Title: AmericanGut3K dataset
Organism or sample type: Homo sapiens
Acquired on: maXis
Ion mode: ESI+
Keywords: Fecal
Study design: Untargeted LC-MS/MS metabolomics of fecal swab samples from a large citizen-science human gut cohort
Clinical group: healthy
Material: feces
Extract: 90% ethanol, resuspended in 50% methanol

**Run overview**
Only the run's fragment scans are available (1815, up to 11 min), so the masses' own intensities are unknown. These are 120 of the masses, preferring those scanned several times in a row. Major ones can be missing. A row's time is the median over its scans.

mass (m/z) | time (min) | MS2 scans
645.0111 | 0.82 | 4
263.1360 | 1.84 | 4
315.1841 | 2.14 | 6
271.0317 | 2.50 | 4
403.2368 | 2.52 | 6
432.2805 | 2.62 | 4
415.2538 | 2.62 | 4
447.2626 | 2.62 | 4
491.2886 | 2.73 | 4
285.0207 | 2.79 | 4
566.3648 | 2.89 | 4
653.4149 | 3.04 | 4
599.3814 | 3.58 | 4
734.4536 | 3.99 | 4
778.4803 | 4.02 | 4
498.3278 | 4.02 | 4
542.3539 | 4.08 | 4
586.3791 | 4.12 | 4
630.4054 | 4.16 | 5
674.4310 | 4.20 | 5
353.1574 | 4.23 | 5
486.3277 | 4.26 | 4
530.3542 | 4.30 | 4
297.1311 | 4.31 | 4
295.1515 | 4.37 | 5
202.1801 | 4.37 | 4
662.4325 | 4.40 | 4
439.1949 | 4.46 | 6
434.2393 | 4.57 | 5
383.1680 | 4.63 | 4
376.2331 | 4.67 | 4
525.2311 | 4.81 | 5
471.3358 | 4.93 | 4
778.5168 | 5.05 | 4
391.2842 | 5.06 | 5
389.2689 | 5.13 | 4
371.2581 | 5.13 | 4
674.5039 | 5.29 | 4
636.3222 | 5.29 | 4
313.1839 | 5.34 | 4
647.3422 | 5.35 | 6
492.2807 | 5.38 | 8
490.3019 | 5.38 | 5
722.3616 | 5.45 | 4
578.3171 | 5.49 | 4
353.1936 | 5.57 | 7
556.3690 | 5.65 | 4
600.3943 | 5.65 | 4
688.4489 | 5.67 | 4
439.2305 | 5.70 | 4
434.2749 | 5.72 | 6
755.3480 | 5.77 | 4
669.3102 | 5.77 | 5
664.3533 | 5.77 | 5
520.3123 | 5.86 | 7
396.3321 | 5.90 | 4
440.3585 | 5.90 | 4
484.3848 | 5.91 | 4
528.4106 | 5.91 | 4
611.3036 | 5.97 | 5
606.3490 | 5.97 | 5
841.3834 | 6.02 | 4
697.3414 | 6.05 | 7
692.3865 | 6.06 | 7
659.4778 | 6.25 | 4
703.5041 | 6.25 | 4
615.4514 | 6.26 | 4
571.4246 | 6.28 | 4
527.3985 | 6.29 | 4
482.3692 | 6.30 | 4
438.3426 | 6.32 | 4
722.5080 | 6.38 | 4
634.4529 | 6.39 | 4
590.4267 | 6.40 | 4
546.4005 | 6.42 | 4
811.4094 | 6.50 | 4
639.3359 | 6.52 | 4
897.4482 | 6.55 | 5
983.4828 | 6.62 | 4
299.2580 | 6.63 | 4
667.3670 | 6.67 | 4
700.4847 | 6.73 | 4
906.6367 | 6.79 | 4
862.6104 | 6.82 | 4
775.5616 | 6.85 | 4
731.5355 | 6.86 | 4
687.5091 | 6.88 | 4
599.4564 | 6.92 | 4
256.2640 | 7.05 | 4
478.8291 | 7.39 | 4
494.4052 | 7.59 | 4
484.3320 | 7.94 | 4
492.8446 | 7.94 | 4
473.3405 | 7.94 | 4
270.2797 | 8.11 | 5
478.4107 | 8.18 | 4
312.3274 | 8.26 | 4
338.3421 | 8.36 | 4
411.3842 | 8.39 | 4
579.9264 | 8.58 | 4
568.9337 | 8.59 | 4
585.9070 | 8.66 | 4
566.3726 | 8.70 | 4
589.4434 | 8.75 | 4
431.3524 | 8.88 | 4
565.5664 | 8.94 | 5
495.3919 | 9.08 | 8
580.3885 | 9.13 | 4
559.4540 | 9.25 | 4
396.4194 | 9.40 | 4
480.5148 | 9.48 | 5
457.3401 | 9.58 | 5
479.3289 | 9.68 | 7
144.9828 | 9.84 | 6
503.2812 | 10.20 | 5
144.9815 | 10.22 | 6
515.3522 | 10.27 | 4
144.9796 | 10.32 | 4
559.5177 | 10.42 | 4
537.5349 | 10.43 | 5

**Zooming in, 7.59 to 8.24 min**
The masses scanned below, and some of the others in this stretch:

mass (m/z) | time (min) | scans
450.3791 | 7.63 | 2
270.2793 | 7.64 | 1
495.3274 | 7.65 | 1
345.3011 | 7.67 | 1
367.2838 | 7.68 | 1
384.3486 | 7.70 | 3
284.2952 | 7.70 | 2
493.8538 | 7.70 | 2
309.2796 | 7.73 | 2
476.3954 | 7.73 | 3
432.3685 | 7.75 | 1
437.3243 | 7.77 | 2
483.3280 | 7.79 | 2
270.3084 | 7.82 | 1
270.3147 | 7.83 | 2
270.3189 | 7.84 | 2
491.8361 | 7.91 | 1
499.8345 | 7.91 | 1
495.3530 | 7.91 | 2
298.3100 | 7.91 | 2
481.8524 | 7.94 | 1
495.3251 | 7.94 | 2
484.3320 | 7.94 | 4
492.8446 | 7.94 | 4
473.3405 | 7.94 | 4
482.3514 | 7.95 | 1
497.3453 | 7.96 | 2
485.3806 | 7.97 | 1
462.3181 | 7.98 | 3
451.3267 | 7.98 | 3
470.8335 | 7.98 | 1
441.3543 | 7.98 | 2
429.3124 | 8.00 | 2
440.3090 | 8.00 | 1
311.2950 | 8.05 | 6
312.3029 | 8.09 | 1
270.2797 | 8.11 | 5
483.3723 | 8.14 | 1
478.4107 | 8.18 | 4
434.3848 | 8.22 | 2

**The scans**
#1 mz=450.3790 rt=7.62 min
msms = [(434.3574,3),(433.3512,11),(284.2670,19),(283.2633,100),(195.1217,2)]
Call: Composition C24H52NO6+; not identified further. Some main peaks are unassigned, so the spectrum may be mixed.

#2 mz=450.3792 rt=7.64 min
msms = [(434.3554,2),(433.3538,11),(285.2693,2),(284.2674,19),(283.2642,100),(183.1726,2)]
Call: Composition C24H52NO6+; not identified further. Some main peaks are unassigned, so the spectrum may be mixed.

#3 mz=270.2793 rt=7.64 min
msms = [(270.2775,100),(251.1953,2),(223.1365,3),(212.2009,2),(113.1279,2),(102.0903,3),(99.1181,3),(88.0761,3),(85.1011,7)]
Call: Likely formula C17H35NO ([M+H]+, ion C17H36NO+).
Possible structures for C17H35NO [M+H]+ (probability):
  0.39 Capsi-amide, CC(=O)NCCCCCCCCCCCCC(C)C
  0.05 4-tridecylmorpholine, CCCCCCCCCCCCCN1CCOCC1
  0.05 4-(4-butyl-4-methyloctyl)morpholine, CCCCC(C)(CCCC)CCCN1CCOCC1
  0.51 none of these
Fragment ions:
  270.2775: C17H36NO+ (precursor)
  212.2009: C13H26NO+
  102.0903: C5H12NO+
  88.0761: C4H10NO+
  85.1011: C6H13+

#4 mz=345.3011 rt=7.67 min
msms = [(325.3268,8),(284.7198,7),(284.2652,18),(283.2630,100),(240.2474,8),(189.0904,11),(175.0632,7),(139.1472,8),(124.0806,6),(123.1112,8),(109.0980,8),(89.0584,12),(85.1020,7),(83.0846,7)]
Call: Ion formula probably C20H41O4+.
Possible structures for C20H40O4 [M+H]+ (probability):
  0.38 2-(2-hydroxyethoxy)ethyl hexadecanoate, CCCCCCCCCCCCCCCC(=O)OCCOCCO
  0.03 14-(1-hydroxyethoxy)-3,3,14-trimethylpentadecanoic acid, CC(O)OC(C)(C)CCCCCCCCCCC(C)(C)CC(=O)O
  0.59 none of these
Fragment ions:
  283.2630: C18H35O2+
  139.1472: C10H19+
  85.1020: C6H13+
  83.0846: C6H11+

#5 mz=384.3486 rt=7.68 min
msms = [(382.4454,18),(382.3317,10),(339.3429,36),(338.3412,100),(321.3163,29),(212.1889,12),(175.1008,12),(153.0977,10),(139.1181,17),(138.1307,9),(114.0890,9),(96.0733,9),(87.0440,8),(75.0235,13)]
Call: Ion formula probably C23H46NO3+.
Fragment ions:
  338.3412: C22H44NO+
  321.3163: C22H41O+
  87.0440: C4H7O2+

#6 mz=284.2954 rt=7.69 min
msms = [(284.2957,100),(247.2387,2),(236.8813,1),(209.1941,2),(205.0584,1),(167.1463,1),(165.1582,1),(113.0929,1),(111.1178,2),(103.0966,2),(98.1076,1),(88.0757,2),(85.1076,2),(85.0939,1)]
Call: Ion formula probably C18H38NO+.

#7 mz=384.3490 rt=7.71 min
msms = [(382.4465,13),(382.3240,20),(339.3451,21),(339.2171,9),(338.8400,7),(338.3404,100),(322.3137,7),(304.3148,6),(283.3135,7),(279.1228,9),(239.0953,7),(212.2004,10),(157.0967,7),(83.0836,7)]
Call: Composition C23H46NO3+; not identified further. A better scan would help confirm this.
Fragment ions:
  338.3404: C22H44NO+
  212.2004: C13H26NO+

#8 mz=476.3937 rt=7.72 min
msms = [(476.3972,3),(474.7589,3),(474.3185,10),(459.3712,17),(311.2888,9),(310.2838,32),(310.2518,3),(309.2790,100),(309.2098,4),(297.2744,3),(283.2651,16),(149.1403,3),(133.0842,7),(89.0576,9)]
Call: Ion formula probably C26H54NO6+. A better scan would help confirm this. Some main peaks are unassigned, so the spectrum may be mixed.

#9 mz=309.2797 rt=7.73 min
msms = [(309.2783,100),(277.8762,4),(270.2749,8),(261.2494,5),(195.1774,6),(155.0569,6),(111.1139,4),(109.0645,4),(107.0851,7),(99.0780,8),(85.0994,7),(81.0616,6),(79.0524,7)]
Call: Ion formula probably C20H37O2+.

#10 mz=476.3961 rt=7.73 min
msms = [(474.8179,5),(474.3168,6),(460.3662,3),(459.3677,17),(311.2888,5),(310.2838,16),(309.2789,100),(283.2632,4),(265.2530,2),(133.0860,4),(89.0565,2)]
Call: Composition C26H54NO6+; not identified further. Some main peaks are unassigned, so the spectrum may be mixed.

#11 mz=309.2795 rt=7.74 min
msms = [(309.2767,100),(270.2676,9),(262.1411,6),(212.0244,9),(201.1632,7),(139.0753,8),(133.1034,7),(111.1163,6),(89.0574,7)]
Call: Ion formula probably C20H37O2+. A better scan would help confirm this.

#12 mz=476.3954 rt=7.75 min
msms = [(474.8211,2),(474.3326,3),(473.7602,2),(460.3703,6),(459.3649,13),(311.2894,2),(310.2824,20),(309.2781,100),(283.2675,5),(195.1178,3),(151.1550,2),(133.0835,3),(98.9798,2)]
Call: Ion formula probably C26H54NO6+. A better scan would help confirm this. Some main peaks are unassigned, so the spectrum may be mixed.

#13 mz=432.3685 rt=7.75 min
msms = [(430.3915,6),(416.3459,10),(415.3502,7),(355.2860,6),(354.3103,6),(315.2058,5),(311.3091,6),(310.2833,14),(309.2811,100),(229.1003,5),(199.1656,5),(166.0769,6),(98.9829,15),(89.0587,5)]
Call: Composition C24H50NO5+; not identified further. Some main peaks are unassigned, so the spectrum may be mixed.

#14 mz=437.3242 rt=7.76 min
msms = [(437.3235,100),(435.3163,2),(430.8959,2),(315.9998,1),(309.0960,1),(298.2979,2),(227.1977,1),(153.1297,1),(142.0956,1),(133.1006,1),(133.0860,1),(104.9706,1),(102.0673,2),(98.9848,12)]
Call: [M+Na]+ of C24H46O5; a weak lead is 2-[2-(2-hydroxyethoxy)ethoxy]ethyl (Z)-octadec-9-enoate, CCCCCCCCC=CCCCCCCCC(=O)OCCOCCOCCO or something close to it. This ion alone may not settle the call.

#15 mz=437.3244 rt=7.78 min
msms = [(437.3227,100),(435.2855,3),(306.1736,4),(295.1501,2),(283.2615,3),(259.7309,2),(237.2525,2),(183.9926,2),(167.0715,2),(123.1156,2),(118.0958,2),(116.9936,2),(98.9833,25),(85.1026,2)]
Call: Ion formula probably C24H46NaO5+. This ion alone may not settle the call.
Fragment ions:
  437.3227: C24H46NaO5+ (precursor)
  295.1501: C14H24NaO5+
  283.2615: C18H35O2+
  123.1156: C9H15+

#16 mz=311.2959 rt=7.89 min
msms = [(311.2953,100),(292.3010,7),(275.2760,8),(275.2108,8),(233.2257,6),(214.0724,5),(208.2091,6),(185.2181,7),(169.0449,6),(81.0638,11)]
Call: Ion formula probably C20H39O2+. A better scan would help confirm this.

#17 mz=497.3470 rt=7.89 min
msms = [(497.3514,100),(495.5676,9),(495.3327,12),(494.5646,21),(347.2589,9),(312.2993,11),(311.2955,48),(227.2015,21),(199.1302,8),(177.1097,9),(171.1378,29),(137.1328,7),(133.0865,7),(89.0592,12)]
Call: By mass alone: 137.1328 C10H17+, 89.0592 C4H9O2+.

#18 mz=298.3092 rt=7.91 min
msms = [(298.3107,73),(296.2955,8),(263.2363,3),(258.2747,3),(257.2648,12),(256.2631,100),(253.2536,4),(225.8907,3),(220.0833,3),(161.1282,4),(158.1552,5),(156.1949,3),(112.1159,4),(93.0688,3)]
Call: Likely formula C19H39NO ([M+H]+, ion C19H40NO+). A better scan would help confirm this.
Possible structures for C19H39NO [M+H]+ (probability):
  0.24 Hexadecanoic acid propylamide, CCCCCCCCCCCCCCCC(=O)NCCC
  0.05 Palmitoylisopropylamide, CCCCCCCCCCCCCCCC(=O)NC(C)C
  0.71 none of these
Fragment ions:
  298.3107: C19H40NO+ (precursor)
  256.2631: C16H34NO+

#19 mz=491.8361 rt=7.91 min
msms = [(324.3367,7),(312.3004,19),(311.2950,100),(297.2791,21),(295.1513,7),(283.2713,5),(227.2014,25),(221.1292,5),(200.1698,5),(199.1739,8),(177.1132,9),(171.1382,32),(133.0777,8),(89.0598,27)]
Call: By mass alone: 171.1382 C10H19O2+, 89.0598 C4H9O2+.

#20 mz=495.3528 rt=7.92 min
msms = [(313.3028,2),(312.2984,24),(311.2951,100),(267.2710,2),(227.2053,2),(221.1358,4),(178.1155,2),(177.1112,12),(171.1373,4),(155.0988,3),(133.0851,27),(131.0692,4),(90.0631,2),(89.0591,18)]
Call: Ion formula probably C24H52N2O6P+. A better scan would help confirm this.
Fragment ions:
  311.2951: C20H39O2+
  171.1373: C10H19O2+

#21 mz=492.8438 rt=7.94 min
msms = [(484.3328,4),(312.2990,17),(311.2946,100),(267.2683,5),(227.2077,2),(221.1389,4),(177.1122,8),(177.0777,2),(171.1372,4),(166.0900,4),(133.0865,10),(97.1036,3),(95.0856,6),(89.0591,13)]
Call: By mass alone: 95.0856 C7H11+, 89.0591 C4H9O2+.

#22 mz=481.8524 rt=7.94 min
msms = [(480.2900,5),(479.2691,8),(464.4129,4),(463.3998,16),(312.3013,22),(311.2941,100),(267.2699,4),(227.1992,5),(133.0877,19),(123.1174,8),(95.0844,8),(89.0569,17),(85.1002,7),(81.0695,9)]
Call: By mass alone: 123.1174 C9H15+, 85.1002 C6H13+, 81.0695 C6H9+.

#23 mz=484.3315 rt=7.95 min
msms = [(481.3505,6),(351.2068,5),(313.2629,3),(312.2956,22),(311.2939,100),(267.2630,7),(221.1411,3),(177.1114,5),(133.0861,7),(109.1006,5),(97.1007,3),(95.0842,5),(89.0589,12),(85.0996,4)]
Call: By mass alone: 89.0589 C4H9O2+.

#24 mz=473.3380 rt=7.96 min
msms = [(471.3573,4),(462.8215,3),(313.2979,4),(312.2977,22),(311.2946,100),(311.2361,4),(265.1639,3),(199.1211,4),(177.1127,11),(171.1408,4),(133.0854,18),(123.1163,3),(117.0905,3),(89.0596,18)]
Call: Ion formula probably C28H45N2O4+. A better scan would help confirm this.
Fragment ions:
  311.2946: C20H39O2+

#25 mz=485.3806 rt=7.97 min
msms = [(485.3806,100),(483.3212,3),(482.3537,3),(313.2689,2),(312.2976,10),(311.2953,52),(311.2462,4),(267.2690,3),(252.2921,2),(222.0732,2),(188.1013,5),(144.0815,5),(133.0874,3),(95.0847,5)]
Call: Ion formula probably C28H53O6+. A better scan would help confirm this.
Possible structures for C28H52O6 [M+H]+ (probability):
  0.17 C=C(C)C(=O)OCCOCCOCCOC(=O)CCCCCCCCCCCCCCCCC
  0.83 none of these
Fragment ions:
  485.3806: C28H53O6+ (precursor)
  311.2953: C20H39O2+
  267.2690: C18H35O+
  95.0847: C7H11+

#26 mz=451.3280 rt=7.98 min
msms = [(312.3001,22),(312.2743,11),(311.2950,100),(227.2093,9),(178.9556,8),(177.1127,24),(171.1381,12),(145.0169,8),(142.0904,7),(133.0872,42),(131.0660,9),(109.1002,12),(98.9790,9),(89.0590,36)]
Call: By mass alone: 171.1381 C10H19O2+, 109.1002 C8H13+, 89.0590 C4H9O2+.

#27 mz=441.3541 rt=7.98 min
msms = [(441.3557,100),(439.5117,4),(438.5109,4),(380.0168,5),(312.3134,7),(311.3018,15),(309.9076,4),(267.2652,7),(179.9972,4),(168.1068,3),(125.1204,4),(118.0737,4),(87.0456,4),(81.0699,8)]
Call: Ion formula probably C26H49O5+. A better scan would help confirm this.

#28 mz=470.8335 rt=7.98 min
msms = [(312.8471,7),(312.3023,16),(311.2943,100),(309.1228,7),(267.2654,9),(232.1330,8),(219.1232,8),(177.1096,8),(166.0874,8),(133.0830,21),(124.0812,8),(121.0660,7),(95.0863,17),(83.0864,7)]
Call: By mass alone: 95.0863 C7H11+.

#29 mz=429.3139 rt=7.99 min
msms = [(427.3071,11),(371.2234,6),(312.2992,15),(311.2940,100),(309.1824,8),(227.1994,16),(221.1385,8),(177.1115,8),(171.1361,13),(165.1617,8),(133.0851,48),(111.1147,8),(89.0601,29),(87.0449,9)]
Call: By mass alone: 89.0601 C4H9O2+, 87.0449 C4H7O2+.

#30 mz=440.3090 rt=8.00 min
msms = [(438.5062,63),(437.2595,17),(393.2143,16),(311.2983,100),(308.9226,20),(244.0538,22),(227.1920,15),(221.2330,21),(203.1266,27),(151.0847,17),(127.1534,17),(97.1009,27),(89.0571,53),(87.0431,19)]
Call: By mass alone: 97.1009 C7H13+, 87.0431 C4H7O2+.

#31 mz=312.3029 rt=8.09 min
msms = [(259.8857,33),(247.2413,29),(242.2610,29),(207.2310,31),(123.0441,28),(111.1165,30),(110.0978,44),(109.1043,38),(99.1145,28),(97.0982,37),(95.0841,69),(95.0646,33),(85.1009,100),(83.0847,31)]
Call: By mass alone: 111.1165 C8H15+, 85.1009 C6H13+, 83.0847 C6H11+.

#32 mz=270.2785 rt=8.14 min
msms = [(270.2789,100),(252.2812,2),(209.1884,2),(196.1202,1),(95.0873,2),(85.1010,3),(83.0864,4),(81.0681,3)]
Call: Ion formula probably C17H36NO+. A better scan would help confirm this.

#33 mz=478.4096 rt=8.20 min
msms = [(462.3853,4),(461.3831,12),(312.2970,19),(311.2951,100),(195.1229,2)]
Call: Composition C26H56NO6+; not identified further. Some main peaks are unassigned, so the spectrum may be mixed.

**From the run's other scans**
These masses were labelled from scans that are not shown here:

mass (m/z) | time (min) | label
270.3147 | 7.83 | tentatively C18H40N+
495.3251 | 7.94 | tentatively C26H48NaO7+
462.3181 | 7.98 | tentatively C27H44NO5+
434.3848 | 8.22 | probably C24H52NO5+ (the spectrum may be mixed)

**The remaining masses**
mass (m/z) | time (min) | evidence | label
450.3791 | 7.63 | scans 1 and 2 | probably C24H52NO6+ (the spectrum may be mixed)
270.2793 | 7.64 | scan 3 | probably C17H35NO [M+H]+
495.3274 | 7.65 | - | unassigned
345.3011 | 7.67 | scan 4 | tentatively C20H41O4+
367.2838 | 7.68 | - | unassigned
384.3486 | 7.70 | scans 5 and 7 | tentatively C23H46NO3+
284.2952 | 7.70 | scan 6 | tentatively C18H38NO+
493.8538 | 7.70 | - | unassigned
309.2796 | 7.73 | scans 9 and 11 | tentatively C20H37O2+
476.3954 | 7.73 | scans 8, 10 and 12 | tentatively C26H54NO6+ (the spectrum may be mixed)
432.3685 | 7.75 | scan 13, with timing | probably [M+NH4]+ of the molecule that gives 437.3243 (C24H46O5), usually a lab contaminant
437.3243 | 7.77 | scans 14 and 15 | tentatively 2-[2-(2-hydroxyethoxy)ethoxy]ethyl (Z)-octadec-9-enoate or an isomer, C24H46O5 [M+Na]+, usually a lab contaminant
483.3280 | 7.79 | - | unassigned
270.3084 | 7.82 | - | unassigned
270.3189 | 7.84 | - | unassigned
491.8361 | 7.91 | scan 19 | unassigned
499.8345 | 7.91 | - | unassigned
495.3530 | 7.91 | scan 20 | tentatively C24H52N2O6P+
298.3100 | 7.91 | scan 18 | probably C19H39NO [M+H]+
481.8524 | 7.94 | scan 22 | unassigned
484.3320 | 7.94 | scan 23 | unassigned
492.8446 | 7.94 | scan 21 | unassigned
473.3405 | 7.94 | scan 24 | tentatively C28H45N2O4+
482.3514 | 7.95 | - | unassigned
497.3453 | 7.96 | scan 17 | unassigned
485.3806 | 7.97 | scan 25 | tentatively C28H53O6+
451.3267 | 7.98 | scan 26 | unassigned
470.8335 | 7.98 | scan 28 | unassigned
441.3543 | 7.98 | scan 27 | tentatively C26H49O5+
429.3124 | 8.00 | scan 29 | unassigned
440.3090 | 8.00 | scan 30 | unassigned
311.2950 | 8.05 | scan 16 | tentatively C20H39O2+
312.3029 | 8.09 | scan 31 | unassigned
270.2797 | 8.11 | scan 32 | tentatively C17H36NO+
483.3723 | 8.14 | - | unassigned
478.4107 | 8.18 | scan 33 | probably C26H56NO6+ (the spectrum may be mixed)

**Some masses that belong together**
- At 7.77 min, 2 masses probably come from one molecule, tentatively 2-[2-(2-hydroxyethoxy)ethoxy]ethyl (Z)-octadec-9-enoate or an isomer (C24H46O5), usually a lab contaminant: 437.3243 [M+Na]+ and 432.3685 [M+NH4]+.